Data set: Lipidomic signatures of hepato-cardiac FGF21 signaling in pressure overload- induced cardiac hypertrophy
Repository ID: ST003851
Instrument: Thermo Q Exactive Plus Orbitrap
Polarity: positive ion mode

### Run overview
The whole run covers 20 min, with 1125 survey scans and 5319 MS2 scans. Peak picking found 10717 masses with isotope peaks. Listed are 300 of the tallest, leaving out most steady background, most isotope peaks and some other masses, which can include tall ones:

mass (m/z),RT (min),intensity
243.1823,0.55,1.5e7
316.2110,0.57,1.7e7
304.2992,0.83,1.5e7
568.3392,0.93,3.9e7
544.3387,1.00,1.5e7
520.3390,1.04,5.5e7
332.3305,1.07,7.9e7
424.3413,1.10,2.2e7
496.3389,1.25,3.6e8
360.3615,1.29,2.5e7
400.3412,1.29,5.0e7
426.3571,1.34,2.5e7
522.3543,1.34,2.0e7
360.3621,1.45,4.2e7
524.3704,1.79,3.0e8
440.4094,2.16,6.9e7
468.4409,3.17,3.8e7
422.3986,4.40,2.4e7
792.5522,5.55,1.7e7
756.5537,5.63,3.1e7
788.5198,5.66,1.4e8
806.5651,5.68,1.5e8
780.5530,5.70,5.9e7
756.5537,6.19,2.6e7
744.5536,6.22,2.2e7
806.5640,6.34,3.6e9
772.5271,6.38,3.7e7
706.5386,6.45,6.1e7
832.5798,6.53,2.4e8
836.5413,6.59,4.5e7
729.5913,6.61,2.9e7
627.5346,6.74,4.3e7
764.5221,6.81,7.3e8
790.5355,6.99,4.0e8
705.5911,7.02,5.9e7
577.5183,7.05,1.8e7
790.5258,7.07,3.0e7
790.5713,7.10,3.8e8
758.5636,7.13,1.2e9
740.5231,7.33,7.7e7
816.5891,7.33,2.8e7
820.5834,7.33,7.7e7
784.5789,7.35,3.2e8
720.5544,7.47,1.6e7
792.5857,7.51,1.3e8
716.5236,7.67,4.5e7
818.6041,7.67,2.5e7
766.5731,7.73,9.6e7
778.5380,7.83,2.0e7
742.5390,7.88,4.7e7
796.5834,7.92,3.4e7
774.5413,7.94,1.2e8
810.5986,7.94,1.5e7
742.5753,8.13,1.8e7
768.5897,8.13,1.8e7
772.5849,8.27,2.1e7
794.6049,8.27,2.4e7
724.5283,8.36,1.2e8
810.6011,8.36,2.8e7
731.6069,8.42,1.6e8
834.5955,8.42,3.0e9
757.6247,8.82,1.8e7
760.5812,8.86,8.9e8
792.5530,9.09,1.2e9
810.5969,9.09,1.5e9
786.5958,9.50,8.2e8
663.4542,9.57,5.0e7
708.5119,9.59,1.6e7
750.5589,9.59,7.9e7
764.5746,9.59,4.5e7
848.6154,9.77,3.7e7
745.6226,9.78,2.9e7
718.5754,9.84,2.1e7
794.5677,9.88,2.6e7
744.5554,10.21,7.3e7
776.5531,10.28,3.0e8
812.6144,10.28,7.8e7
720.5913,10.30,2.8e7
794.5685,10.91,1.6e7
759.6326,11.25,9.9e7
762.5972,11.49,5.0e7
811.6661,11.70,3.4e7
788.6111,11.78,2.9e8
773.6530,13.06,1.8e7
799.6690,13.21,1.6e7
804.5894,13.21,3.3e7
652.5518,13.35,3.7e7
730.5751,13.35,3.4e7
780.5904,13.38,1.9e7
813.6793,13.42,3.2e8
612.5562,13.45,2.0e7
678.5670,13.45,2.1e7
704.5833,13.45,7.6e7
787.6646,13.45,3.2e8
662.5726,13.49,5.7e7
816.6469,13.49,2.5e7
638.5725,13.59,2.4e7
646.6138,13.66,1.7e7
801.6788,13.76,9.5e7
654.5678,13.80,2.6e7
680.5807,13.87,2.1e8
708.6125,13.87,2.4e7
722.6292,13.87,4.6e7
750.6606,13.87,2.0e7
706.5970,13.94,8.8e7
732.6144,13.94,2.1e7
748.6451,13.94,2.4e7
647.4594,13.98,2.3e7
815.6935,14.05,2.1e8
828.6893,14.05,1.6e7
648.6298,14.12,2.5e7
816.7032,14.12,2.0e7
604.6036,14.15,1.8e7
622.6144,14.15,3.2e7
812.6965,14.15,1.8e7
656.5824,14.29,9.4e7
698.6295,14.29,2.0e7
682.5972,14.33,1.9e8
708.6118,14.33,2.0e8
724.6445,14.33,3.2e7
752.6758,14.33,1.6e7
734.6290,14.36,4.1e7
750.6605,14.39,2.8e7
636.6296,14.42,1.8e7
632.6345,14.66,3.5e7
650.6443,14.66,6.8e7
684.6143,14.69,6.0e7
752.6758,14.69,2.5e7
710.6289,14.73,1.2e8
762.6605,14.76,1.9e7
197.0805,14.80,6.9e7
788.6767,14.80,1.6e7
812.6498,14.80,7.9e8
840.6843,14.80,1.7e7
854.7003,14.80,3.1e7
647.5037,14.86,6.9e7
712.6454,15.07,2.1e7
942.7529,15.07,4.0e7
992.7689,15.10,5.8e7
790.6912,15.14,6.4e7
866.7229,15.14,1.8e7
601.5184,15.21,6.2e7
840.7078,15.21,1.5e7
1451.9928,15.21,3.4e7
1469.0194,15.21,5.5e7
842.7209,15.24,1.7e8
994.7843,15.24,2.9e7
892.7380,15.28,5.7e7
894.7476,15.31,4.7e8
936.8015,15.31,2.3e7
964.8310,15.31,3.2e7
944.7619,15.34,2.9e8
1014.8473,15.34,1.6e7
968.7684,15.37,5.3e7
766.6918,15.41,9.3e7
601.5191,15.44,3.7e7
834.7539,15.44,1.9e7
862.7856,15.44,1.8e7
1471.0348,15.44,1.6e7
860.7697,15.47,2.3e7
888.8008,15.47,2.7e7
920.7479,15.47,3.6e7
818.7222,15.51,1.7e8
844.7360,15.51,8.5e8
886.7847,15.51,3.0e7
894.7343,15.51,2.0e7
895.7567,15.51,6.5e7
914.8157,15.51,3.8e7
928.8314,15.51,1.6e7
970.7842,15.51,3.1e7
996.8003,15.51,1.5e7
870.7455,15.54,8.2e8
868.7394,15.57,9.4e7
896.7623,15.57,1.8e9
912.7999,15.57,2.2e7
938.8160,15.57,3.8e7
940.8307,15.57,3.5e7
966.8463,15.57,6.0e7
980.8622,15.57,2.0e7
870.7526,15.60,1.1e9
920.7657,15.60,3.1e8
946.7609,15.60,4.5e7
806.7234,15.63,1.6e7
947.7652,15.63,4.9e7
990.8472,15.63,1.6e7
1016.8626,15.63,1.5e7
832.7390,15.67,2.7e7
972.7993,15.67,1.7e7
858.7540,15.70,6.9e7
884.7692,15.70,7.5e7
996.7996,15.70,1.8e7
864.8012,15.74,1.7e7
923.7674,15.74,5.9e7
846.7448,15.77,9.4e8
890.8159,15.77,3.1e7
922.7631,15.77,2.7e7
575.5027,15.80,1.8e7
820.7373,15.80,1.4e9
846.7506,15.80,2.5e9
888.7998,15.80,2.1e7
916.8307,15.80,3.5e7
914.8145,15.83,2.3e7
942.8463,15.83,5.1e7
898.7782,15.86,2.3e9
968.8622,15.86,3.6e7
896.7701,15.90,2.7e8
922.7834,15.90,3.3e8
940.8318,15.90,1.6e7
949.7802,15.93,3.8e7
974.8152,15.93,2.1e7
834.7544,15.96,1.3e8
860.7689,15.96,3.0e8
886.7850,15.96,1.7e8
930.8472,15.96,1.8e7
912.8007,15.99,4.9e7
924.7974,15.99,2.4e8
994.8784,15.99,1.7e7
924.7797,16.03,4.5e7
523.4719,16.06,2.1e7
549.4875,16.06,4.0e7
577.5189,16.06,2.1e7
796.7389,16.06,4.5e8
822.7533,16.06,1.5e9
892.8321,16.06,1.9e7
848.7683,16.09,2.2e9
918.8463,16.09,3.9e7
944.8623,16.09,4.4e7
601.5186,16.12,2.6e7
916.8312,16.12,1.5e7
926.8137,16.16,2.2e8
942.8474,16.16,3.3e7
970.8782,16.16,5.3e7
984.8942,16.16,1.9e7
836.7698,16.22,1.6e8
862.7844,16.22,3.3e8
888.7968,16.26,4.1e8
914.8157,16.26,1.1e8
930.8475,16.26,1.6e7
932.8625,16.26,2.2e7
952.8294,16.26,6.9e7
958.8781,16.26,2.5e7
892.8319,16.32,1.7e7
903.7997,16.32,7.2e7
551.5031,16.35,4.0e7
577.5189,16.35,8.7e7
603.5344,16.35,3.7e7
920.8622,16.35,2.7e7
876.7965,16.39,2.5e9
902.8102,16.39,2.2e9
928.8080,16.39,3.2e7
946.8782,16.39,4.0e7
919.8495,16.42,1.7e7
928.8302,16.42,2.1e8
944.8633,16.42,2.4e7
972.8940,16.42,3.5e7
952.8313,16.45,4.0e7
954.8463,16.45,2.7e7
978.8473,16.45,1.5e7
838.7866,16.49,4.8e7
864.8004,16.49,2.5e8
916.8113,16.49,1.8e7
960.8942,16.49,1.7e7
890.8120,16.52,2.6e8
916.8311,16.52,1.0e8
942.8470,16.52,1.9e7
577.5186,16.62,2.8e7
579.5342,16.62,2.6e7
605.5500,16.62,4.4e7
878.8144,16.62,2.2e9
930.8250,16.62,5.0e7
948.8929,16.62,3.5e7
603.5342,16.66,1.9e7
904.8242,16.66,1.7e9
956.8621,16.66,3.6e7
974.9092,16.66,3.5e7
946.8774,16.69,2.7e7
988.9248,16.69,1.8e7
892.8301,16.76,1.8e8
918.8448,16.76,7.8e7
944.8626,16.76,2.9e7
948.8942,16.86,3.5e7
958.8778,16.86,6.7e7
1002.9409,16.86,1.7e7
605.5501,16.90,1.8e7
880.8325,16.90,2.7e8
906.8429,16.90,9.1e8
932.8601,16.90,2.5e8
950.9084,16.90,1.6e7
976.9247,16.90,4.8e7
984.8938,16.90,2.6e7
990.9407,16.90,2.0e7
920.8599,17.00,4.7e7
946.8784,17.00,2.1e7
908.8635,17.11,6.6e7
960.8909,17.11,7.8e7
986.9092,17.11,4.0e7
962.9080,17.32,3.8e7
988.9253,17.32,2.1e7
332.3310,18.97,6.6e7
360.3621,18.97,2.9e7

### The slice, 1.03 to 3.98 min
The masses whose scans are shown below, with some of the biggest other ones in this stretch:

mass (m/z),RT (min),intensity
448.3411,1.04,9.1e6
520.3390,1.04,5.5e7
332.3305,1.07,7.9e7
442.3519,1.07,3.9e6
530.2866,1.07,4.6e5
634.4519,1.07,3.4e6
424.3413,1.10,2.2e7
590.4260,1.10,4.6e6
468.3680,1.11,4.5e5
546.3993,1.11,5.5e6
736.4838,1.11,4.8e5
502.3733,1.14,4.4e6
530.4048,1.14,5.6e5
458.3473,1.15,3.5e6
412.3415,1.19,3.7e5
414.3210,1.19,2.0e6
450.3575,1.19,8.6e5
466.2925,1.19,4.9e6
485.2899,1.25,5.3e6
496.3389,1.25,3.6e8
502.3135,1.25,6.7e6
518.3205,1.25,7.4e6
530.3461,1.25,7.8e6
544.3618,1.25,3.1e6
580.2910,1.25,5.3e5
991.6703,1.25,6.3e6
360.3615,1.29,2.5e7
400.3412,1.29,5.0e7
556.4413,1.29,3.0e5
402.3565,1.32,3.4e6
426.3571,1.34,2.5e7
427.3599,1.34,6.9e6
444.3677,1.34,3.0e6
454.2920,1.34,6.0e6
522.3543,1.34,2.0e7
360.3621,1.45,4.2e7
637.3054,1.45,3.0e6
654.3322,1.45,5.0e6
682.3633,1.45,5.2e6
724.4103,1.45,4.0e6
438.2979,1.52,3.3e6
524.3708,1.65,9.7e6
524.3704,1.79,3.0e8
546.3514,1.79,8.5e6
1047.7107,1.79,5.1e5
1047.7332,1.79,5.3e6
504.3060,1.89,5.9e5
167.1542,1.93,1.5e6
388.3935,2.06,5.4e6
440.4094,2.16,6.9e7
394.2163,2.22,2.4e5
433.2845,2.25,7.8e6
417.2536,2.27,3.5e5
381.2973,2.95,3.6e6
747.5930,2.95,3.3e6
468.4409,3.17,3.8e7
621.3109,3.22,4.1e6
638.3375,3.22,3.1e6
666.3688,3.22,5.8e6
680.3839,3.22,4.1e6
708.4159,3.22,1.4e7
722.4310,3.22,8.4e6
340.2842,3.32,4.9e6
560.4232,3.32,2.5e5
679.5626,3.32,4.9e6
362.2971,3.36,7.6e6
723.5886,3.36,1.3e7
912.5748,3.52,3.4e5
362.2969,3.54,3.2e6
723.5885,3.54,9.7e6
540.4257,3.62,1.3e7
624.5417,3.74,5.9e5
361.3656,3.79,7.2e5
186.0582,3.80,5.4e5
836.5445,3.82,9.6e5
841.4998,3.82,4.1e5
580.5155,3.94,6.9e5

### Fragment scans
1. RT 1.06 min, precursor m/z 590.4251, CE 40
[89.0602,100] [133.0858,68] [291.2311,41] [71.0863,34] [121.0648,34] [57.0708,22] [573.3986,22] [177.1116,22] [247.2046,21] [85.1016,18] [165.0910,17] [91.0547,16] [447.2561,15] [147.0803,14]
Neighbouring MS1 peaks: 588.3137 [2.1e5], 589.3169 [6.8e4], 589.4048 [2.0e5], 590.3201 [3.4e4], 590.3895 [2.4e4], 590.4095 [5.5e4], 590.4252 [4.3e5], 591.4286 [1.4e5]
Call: Composition C31H60NO9+; not identified further. Class: Phenol ethers.
Annotated peaks: m/z 57.0708 C4H9+ | m/z 71.0863 C5H11+ | m/z 85.1016 C6H13+ | m/z 91.0547 C7H7+ | m/z 121.0648 C8H9O+ | m/z 147.0803 C10H11O+ | m/z 165.0910 C10H13O2+ | m/z 291.2311 C19H31O2+ | m/z 573.3986 C31H57O9+ loss of NH3

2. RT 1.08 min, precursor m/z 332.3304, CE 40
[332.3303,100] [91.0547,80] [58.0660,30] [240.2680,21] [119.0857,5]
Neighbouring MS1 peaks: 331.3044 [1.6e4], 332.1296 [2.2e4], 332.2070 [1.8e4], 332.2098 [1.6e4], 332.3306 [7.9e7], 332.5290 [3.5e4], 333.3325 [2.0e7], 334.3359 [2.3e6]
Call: Benzyl-dimethyl-tetradecylammonium, CCCCCCCCCCCCCC[N+](C)(C)Cc1ccccc1 or a close isomer (C23H42N, [M]+). Class: Benzene and substituted derivatives.
Annotated peaks: m/z 58.0660 C3H8N+ | m/z 91.0547 C7H7+ | m/z 119.0857 C9H11+ | m/z 240.2680 C16H34N+ loss of C7H8 | m/z 332.3303 precursor

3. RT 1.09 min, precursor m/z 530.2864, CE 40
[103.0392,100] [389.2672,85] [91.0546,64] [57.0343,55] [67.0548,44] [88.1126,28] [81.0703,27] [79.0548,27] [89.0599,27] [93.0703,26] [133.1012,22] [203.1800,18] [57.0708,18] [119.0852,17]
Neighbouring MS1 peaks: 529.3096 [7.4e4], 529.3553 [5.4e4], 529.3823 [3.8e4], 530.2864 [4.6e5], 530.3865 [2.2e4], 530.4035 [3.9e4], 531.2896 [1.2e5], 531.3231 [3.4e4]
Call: Tentative composition C26H45NO8P+.
Annotated peaks: m/z 57.0343 C3H5O+ | m/z 57.0708 C4H9+ | m/z 67.0548 C5H7+ | m/z 79.0548 C6H7+ | m/z 81.0703 C6H9+ | m/z 88.1126 C5H14N+ | m/z 89.0599 C4H9O2+ | m/z 91.0546 C7H7+ | m/z 93.0703 C7H9+ | m/z 103.0392 C4H7O3+ | m/z 119.0852 C9H11+ | m/z 133.1012 C10H13+ | m/z 203.1800 C15H23+

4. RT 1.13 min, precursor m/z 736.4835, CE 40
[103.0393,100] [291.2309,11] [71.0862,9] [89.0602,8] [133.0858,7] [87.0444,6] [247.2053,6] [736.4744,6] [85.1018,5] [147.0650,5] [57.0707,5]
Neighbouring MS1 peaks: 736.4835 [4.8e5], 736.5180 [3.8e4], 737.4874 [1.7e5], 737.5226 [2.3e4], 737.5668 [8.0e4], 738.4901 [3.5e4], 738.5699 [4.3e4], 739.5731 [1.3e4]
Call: Ion C37H70NO13+, likely [M+NH4]+ of C37H66O13; structure open. Class: Phenol ethers.
Annotated peaks: m/z 57.0707 C4H9+ | m/z 71.0862 C5H11+ | m/z 85.1018 C6H13+ | m/z 87.0444 C4H7O2+ | m/z 89.0602 C4H9O2+ | m/z 103.0393 C4H7O3+ | m/z 133.0858 C6H13O3+ | m/z 147.0650 C6H11O4+ | m/z 247.2053 C17H27O+
Candidates for C37H66O13 [M+NH4]+, with the chance of each: CCCCCCCCCc1ccc(OCCOCCOCCOCCOCCOCCOCCOCCOCCOCCOCC(=O)O)cc1 45% | CCC(C)CCC(CC)c1ccc(OCCOCCOCCOCCOCCOCCOCCOCCOCCOCCOCC(=O)O)cc1 7% | other 48%

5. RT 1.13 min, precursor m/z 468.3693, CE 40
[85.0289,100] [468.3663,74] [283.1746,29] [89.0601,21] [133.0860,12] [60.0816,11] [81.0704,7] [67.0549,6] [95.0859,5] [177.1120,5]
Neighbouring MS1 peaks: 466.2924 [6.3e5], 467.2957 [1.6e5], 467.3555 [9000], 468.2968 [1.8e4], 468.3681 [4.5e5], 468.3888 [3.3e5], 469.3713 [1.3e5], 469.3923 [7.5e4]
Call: Fragments are those of a acylcarnitine. Mass fits CAR 20:2;O, C27H49NO5, as [M+H]+.
Annotated peaks: m/z 60.0816 C3H10N+ | m/z 67.0549 C5H7+ | m/z 81.0704 C6H9+ | m/z 85.0289 C4H5O2+ | m/z 95.0859 C7H11+ | m/z 468.3663 precursor

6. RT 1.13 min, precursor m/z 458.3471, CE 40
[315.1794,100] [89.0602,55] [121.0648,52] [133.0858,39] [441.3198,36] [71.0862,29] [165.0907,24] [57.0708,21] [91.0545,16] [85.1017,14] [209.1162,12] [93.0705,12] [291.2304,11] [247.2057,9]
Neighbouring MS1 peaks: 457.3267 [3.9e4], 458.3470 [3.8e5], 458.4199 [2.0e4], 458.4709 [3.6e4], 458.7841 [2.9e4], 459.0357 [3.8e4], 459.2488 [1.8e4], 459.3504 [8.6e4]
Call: Composition C25H48NO6+; not identified further. Class: Benzene and substituted derivatives.
Annotated peaks: m/z 57.0708 C4H9+ | m/z 71.0862 C5H11+ | m/z 85.1017 C6H13+ | m/z 91.0545 C7H7+ | m/z 93.0705 C7H9+ | m/z 121.0648 C8H9O+ | m/z 165.0907 C10H13O2+ | m/z 247.2057 C17H27O+ | m/z 315.1794 C16H27O6+ | m/z 441.3198 C25H45O6+ loss of NH3

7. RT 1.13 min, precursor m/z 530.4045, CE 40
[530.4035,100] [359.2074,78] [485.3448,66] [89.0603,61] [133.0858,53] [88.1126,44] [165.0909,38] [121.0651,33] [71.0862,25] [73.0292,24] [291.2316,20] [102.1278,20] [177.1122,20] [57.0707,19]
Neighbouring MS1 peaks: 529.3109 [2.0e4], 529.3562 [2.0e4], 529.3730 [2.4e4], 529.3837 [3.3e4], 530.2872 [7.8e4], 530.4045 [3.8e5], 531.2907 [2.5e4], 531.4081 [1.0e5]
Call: Composition C29H56NO7+; not identified further.
Annotated peaks: m/z 57.0707 C4H9+ | m/z 71.0862 C5H11+ | m/z 73.0292 C3H5O2+ | m/z 121.0651 C8H9O+ | m/z 165.0909 C10H13O2+ | m/z 291.2316 C19H31O2+ | m/z 359.2074 C18H31O7+ | m/z 530.4035 precursor

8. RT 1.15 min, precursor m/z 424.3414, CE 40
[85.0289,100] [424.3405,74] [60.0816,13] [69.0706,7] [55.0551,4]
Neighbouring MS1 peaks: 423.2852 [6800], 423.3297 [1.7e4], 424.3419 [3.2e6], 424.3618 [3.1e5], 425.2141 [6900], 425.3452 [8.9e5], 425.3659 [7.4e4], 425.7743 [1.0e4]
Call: Composition C25H46NO4+; not identified further. Class: Fatty Acyls.
Annotated peaks: m/z 55.0551 C4H7+ | m/z 60.0816 C3H10N+ | m/z 69.0706 C5H9+ | m/z 85.0289 C4H5O2+ | m/z 424.3405 precursor

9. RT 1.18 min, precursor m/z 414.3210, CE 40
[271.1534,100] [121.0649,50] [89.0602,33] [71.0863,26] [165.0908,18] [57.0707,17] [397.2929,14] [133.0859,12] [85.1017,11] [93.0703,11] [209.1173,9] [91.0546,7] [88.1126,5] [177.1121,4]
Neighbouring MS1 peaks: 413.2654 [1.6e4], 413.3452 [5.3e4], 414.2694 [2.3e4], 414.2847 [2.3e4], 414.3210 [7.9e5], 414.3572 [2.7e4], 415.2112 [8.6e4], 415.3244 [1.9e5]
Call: Composition C23H44NO5+; not identified further.
Annotated peaks: m/z 57.0707 C4H9+ | m/z 71.0863 C5H11+ | m/z 85.1017 C6H13+ | m/z 91.0546 C7H7+ | m/z 93.0703 C7H9+ | m/z 121.0649 C8H9O+ | m/z 165.0908 C10H13O2+ | m/z 209.1173 C12H17O3+ | m/z 271.1534 C14H23O5+

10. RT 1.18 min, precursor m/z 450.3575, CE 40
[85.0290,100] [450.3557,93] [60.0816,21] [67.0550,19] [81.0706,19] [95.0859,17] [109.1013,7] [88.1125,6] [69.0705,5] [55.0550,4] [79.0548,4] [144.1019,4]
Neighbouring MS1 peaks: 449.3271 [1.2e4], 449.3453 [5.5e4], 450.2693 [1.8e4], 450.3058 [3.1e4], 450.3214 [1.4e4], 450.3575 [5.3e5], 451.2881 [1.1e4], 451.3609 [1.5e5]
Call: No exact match. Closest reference: CAR 20:4 ([M+H]+ 448.3421), shifted by +2.0157 (+H2). (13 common, 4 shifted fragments) That gives C27H47NO4 ([M+H]+). Reads as two more hydrogens (a reduced form). The formula is firmer than the structure.
Annotated peaks: m/z 55.0550 C4H7+ | m/z 60.0816 C3H10N+ | m/z 67.0550 C5H7+ | m/z 69.0705 C5H9+ | m/z 79.0548 C6H7+ | m/z 81.0706 C6H9+ | m/z 85.0290 C4H5O2+ | m/z 95.0859 C7H11+ | m/z 109.1013 C8H13+ | m/z 144.1019 C7H14NO2+ | m/z 450.3557 precursor

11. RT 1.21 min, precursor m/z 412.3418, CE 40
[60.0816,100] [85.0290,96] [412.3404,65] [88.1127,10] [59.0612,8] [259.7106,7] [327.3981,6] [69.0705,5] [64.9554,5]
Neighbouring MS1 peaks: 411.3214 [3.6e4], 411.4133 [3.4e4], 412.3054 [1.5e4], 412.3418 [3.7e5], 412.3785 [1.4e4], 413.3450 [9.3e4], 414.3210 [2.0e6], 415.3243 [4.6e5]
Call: Candidate ion formulas, none certain: C24H46NO4+, score 0.89. Assuming C24H46NO4+: assigned ions: 88.1127 C5H14N+, 85.0290 C4H5O2+, 69.0705 C5H9+, 60.0816 C3H10N+.

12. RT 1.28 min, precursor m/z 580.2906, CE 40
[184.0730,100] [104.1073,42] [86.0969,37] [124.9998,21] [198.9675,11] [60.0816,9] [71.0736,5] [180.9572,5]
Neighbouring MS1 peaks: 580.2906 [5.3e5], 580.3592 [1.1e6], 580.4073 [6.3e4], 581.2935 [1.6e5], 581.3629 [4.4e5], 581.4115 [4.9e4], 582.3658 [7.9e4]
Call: Low-mass fragments fit 104.1073 C5H14NO+, 86.0969 C5H12N+, 60.0816 C3H10N+. Commonly read as 104.1073 (choline), though other structures fit. Candidate ion formulas, none certain: C28H47NNaO8S+, score 0.32. The spectrum may be mixed.

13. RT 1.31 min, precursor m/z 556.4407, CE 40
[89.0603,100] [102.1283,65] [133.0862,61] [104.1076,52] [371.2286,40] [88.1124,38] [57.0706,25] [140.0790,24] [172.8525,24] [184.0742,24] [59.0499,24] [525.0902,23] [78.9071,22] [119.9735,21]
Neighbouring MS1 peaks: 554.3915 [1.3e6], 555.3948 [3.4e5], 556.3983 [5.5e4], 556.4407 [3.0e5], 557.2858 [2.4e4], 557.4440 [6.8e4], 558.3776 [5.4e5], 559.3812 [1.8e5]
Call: Tentative composition C28H62NO9+.
Annotated peaks: m/z 57.0706 C4H9+ | m/z 59.0499 C3H7O+ | m/z 89.0603 C4H9O2+ | m/z 133.0862 C6H13O3+ | m/z 371.2286 C16H35O9+

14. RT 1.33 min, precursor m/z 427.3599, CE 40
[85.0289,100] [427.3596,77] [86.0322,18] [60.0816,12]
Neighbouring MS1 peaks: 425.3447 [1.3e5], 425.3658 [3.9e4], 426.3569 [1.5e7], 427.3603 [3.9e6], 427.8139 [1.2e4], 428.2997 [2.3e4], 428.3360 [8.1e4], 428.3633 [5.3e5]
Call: Composition C25H48NO4+; not identified further. Class: Fatty Acyls. The selected precursor is its M+1 isotope peak.

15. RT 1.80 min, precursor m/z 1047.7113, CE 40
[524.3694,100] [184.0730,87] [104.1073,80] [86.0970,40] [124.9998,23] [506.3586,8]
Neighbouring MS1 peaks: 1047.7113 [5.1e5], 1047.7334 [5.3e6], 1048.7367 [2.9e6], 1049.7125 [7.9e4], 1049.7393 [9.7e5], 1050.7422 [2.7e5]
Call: Low-mass fragments fit 104.1073 C5H14NO+, 86.0970 C5H12N+. Commonly read as 104.1073 (choline), though other structures fit. The spectrum may be mixed.

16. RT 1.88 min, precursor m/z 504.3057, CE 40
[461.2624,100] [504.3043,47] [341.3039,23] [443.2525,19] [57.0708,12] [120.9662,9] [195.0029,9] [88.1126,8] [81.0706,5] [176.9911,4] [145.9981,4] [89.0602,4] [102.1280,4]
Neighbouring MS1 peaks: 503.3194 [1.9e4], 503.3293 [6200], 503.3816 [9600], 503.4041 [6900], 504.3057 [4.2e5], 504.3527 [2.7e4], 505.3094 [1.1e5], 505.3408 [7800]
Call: Composition C23H48NNaO7P+; not identified further.

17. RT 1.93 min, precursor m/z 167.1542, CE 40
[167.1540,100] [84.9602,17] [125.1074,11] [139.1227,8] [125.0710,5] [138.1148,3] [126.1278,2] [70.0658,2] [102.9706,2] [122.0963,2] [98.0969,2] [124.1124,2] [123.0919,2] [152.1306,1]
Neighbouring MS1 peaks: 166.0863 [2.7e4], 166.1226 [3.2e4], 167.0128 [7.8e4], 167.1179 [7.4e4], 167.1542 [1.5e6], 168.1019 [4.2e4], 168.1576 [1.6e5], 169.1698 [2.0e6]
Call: Composition C10H19N2+; not identified further.
Annotated peaks: m/z 70.0658 C4H8N+ loss of C6H11N | m/z 98.0969 C6H12N+ loss of C4H7N | m/z 122.0963 C8H12N+ loss of C2H7N | m/z 123.0919 C7H11N2+ loss of C3H8 | m/z 124.1124 C8H14N+ loss of C2H5N | m/z 125.1074 C7H13N2+ loss of C3H6 | m/z 126.1278 C8H16N+ loss of C2H3N | m/z 139.1227 C8H15N2+ loss of C2H4 | m/z 167.1540 precursor

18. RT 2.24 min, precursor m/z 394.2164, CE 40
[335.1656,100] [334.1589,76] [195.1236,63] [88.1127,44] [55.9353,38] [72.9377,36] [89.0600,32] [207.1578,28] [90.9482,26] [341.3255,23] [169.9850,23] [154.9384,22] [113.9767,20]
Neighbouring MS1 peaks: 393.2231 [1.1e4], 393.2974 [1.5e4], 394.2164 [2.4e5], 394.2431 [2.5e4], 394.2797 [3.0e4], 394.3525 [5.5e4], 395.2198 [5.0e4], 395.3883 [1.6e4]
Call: Low-mass fragments fit 89.0600 C4H9O2+, 88.1127 C5H14N+. Commonly read as 89.0600 (polyethylene glycol unit), though other structures fit.

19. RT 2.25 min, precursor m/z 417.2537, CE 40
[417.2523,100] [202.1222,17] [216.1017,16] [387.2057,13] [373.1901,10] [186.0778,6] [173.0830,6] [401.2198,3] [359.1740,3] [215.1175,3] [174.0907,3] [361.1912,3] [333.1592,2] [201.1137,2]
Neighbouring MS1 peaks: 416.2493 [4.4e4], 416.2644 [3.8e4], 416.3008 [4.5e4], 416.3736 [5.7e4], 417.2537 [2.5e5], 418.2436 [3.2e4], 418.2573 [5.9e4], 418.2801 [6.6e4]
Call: Precursor loses C4H8 to 361.1912.

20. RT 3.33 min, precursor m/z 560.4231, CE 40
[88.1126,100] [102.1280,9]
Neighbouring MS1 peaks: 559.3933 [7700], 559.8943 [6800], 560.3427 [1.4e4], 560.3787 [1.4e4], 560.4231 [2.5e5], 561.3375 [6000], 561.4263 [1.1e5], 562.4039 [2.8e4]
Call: Low-mass fragments fit 102.1280 C6H16N+, 88.1126 C5H14N+.

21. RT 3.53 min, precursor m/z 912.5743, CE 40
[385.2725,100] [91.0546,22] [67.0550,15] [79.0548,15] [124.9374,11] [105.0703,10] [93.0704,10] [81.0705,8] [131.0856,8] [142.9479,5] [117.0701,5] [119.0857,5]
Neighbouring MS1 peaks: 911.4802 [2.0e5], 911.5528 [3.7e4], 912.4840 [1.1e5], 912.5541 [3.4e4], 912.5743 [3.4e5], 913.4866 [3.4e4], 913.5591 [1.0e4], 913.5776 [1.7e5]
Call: Low-mass fragments fit 131.0856 C10H11+, 117.0701 C9H9+, 105.0703 C8H9+, 93.0704 C7H9+, 91.0546 C7H7+, 81.0705 C6H9+, 79.0548 C6H7+, 67.0550 C5H7+. Commonly read as 91.0546 (benzyl or tropylium), though other structures fit.

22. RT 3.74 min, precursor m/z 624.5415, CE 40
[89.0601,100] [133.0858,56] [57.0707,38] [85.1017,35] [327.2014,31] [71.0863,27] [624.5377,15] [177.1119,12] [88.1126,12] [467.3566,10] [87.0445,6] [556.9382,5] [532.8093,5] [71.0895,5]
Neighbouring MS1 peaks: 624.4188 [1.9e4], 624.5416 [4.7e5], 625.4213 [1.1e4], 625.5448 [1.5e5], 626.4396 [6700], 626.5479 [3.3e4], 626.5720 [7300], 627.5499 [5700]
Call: Low-mass fragments fit 89.0601 C4H9O2+, 88.1126 C5H14N+, 87.0445 C4H7O2+, 85.1017 C6H13+, 71.0863 C5H11+, 57.0707 C4H9+. Commonly read as 89.0601 (polyethylene glycol unit), though other structures fit.

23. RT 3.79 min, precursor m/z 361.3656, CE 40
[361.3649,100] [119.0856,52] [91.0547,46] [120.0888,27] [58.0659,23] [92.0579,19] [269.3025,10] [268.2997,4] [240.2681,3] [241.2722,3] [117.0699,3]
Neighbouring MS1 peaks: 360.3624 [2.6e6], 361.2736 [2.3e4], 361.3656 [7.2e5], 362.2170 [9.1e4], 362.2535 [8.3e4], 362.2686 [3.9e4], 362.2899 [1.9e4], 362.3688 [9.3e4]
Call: Ion C25H46N+, likely [M]+ of C25H46N; structure open. Class: Benzene and substituted derivatives. The selected precursor is its M+1 isotope peak.

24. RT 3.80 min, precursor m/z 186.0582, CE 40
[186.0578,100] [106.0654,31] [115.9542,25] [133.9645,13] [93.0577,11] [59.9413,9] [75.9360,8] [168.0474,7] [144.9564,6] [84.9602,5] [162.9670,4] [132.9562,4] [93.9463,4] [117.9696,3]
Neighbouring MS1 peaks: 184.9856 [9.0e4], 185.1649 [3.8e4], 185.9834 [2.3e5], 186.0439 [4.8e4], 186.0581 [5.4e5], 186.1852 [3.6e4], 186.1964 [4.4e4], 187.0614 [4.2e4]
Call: Tentative composition C8H12NO2S+. The call may need more than this one scan.

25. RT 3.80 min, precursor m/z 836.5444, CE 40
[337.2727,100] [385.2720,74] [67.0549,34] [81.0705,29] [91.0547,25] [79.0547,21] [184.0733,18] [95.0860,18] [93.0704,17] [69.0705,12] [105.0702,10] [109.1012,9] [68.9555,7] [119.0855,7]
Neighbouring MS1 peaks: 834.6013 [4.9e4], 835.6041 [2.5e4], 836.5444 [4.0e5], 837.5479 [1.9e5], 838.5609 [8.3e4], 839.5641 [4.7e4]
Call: Composition C46H79NO10P+; not identified further. Class: Glycerophospholipids.
Annotated peaks: m/z 67.0549 C5H7+ | m/z 69.0705 C5H9+ | m/z 79.0547 C6H7+ | m/z 81.0705 C6H9+ | m/z 91.0547 C7H7+ | m/z 93.0704 C7H9+ | m/z 95.0860 C7H11+ | m/z 105.0702 C8H9+ | m/z 109.1012 C8H13+ | m/z 119.0855 C9H11+ | m/z 184.0733 C5H15NO4P+ | m/z 385.2720 C18H42O6P+

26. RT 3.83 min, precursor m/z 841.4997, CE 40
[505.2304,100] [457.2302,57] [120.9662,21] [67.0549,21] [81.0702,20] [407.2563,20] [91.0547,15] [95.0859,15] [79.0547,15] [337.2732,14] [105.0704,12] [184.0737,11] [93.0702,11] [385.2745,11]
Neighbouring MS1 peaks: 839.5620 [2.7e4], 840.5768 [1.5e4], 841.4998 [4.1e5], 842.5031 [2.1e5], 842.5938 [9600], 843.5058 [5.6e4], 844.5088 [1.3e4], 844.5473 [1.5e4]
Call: Tentative composition C46H75NaO10P+. Class: Glycerophospholipids.
Annotated peaks: m/z 67.0549 C5H7+ | m/z 79.0547 C6H7+ | m/z 81.0702 C6H9+ | m/z 91.0547 C7H7+ | m/z 93.0702 C7H9+ | m/z 95.0859 C7H11+ | m/z 105.0704 C8H9+

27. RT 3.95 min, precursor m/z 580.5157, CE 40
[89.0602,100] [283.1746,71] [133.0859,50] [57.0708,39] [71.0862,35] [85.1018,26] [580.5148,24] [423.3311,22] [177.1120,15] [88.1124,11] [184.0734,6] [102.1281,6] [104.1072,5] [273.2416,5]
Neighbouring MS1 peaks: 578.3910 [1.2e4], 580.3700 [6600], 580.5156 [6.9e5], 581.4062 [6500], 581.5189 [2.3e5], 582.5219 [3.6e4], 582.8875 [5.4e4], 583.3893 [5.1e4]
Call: Ion C32H70NO7+, likely [M+NH4]+ of C32H66O7; structure open. Class: Organooxygen compounds.
Annotated peaks: m/z 57.0708 C4H9+ | m/z 71.0862 C5H11+ | m/z 85.1018 C6H13+ | m/z 283.1746 C12H27O7+ | m/z 423.3311 C22H47O7+ | m/z 580.5148 precursor
Candidates for C32H66O7 [M+NH4]+, with the chance of each: CCCCCCCCCCOCCOCCOCCOCCOCCOCCOCCCCCCCCCC 10% | CCCCCCCCCCCCCCCCCCCCOCCOCCOCCOCCOCCOCCO (in silico) 10% | other 80%

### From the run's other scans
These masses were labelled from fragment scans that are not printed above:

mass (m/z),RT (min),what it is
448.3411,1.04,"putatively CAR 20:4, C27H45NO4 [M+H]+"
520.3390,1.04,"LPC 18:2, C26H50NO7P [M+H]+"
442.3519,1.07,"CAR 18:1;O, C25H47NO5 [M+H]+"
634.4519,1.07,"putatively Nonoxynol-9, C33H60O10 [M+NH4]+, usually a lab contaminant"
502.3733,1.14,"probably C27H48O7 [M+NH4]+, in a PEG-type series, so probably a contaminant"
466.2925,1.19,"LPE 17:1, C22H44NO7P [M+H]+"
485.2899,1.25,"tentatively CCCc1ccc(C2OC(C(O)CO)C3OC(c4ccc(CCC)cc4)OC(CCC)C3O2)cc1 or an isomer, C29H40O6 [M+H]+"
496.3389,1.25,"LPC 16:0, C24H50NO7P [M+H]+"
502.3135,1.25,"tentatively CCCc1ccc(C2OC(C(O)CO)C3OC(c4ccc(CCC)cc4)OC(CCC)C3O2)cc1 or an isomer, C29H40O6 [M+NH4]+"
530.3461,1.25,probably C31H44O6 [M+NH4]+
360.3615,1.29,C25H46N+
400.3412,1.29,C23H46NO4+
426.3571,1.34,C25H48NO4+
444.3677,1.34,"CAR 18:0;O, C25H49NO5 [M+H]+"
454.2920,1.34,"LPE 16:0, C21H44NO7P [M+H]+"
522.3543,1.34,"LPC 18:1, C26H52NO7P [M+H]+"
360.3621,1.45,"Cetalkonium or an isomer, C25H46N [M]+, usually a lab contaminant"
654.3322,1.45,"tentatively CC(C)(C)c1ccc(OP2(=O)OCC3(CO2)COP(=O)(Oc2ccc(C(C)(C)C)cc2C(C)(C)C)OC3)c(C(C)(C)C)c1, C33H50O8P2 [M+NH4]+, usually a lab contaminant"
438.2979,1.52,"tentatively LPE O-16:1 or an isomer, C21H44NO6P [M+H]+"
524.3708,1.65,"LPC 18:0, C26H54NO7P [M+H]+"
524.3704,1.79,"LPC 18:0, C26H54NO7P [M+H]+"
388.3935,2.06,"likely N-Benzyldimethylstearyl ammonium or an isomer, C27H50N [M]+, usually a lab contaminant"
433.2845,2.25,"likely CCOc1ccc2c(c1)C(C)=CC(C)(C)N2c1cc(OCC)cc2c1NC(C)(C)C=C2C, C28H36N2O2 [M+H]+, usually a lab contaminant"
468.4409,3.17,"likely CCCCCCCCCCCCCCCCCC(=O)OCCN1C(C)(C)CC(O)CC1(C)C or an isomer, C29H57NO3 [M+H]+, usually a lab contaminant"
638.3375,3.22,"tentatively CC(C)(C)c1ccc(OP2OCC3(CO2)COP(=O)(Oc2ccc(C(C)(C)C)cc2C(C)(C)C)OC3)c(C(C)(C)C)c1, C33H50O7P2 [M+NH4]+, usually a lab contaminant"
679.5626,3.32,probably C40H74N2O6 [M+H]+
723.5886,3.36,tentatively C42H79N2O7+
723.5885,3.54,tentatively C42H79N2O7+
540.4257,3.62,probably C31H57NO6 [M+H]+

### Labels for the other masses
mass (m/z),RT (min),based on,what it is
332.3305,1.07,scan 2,"Benzyl-dimethyl-tetradecylammonium or an isomer, C23H42N [M]+, usually a lab contaminant"
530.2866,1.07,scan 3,tentatively C26H45NO8P+
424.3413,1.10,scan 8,C25H46NO4+
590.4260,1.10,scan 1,"C31H60NO9+, in a PEG-type series, so probably a contaminant"
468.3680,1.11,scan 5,"CAR 20:2;O, C27H49NO5 [M+H]+"
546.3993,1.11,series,"probably a PEG-type polymer or detergent, one of a series with steps of C2H4O"
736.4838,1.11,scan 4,probably C37H66O13 [M+NH4]+
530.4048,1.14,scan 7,C29H56NO7+
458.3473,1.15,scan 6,"C25H48NO6+, in a PEG-type series, so probably a contaminant"
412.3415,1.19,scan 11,unassigned
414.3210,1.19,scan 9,"C23H44NO5+, in a PEG-type series, so probably a contaminant"
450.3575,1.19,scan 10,probably C27H47NO4 [M+H]+
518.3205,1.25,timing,probably [M+Na]+ of the molecule that gives 496.3389 (LPC 16:0)
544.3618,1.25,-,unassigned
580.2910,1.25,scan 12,unassigned
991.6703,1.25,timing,probably [2M+H]+ of the molecule that gives 496.3389 (LPC 16:0)
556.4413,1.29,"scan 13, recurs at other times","tentatively C28H62NO9+ (perhaps background, or a peak's tail)"
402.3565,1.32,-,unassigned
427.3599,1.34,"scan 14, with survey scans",probably an isotope peak of 426.3571
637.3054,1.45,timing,"probably [M+H]+ of the molecule that gives 654.3322 (C33H50O8P2), usually a lab contaminant"
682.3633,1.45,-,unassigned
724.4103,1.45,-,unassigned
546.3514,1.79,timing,probably [M+Na]+ of the molecule that gives 524.3704 (LPC 18:0)
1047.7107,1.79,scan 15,unassigned
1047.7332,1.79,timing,probably [2M+H]+ of the molecule that gives 524.3704 (LPC 18:0)
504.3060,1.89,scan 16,probably C23H48NNaO7P+
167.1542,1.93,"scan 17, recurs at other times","C10H19N2+ (perhaps background, or a peak's tail)"
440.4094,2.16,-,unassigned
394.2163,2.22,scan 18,unassigned
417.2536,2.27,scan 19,unassigned
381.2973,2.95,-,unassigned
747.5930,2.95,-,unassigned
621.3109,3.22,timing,"probably [M+H]+ of the molecule that gives 638.3375 (C33H50O7P2), usually a lab contaminant"
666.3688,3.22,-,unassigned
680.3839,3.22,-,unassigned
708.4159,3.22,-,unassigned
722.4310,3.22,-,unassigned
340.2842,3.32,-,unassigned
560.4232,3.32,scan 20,unassigned
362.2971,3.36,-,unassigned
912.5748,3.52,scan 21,unassigned
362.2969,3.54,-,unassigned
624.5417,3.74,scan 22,unassigned
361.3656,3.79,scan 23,perhaps an isotope peak of C25H46N+
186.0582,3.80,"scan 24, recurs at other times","tentatively C8H12NO2S+ (perhaps background, or a peak's tail)"
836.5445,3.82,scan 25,C46H79NO10P+
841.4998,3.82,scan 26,tentatively C46H75NaO10P+
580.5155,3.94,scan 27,probably C32H66O7 [M+NH4]+

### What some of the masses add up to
- At 1.25 min, 3 masses probably come from one molecule, LPC 16:0 (C24H50NO7P): 496.3389 [M+H]+, 518.3205 [M+Na]+ and 991.6703 [2M+H]+.
- At 1.45 min, 2 masses probably come from one molecule, tentatively CC(C)(C)c1ccc(OP2(=O)OCC3(CO2)COP(=O)(Oc2ccc(C(C)(C)C)cc2C(C)(C)C)OC3)c(C(C)(C)C)c1 (C33H50O8P2), usually a lab contaminant: 654.3322 [M+NH4]+ and 637.3054 [M+H]+.
- At 1.79 min, 3 masses probably come from one molecule, LPC 18:0 (C26H54NO7P): 524.3704 [M+H]+, 546.3514 [M+Na]+ and 1047.7332 [2M+H]+.
- At 3.22 min, 2 masses probably come from one molecule, tentatively CC(C)(C)c1ccc(OP2OCC3(CO2)COP(=O)(Oc2ccc(C(C)(C)C)cc2C(C)(C)C)OC3)c(C(C)(C)C)c1 (C33H50O7P2), usually a lab contaminant: 638.3375 [M+NH4]+ and 621.3109 [M+H]+.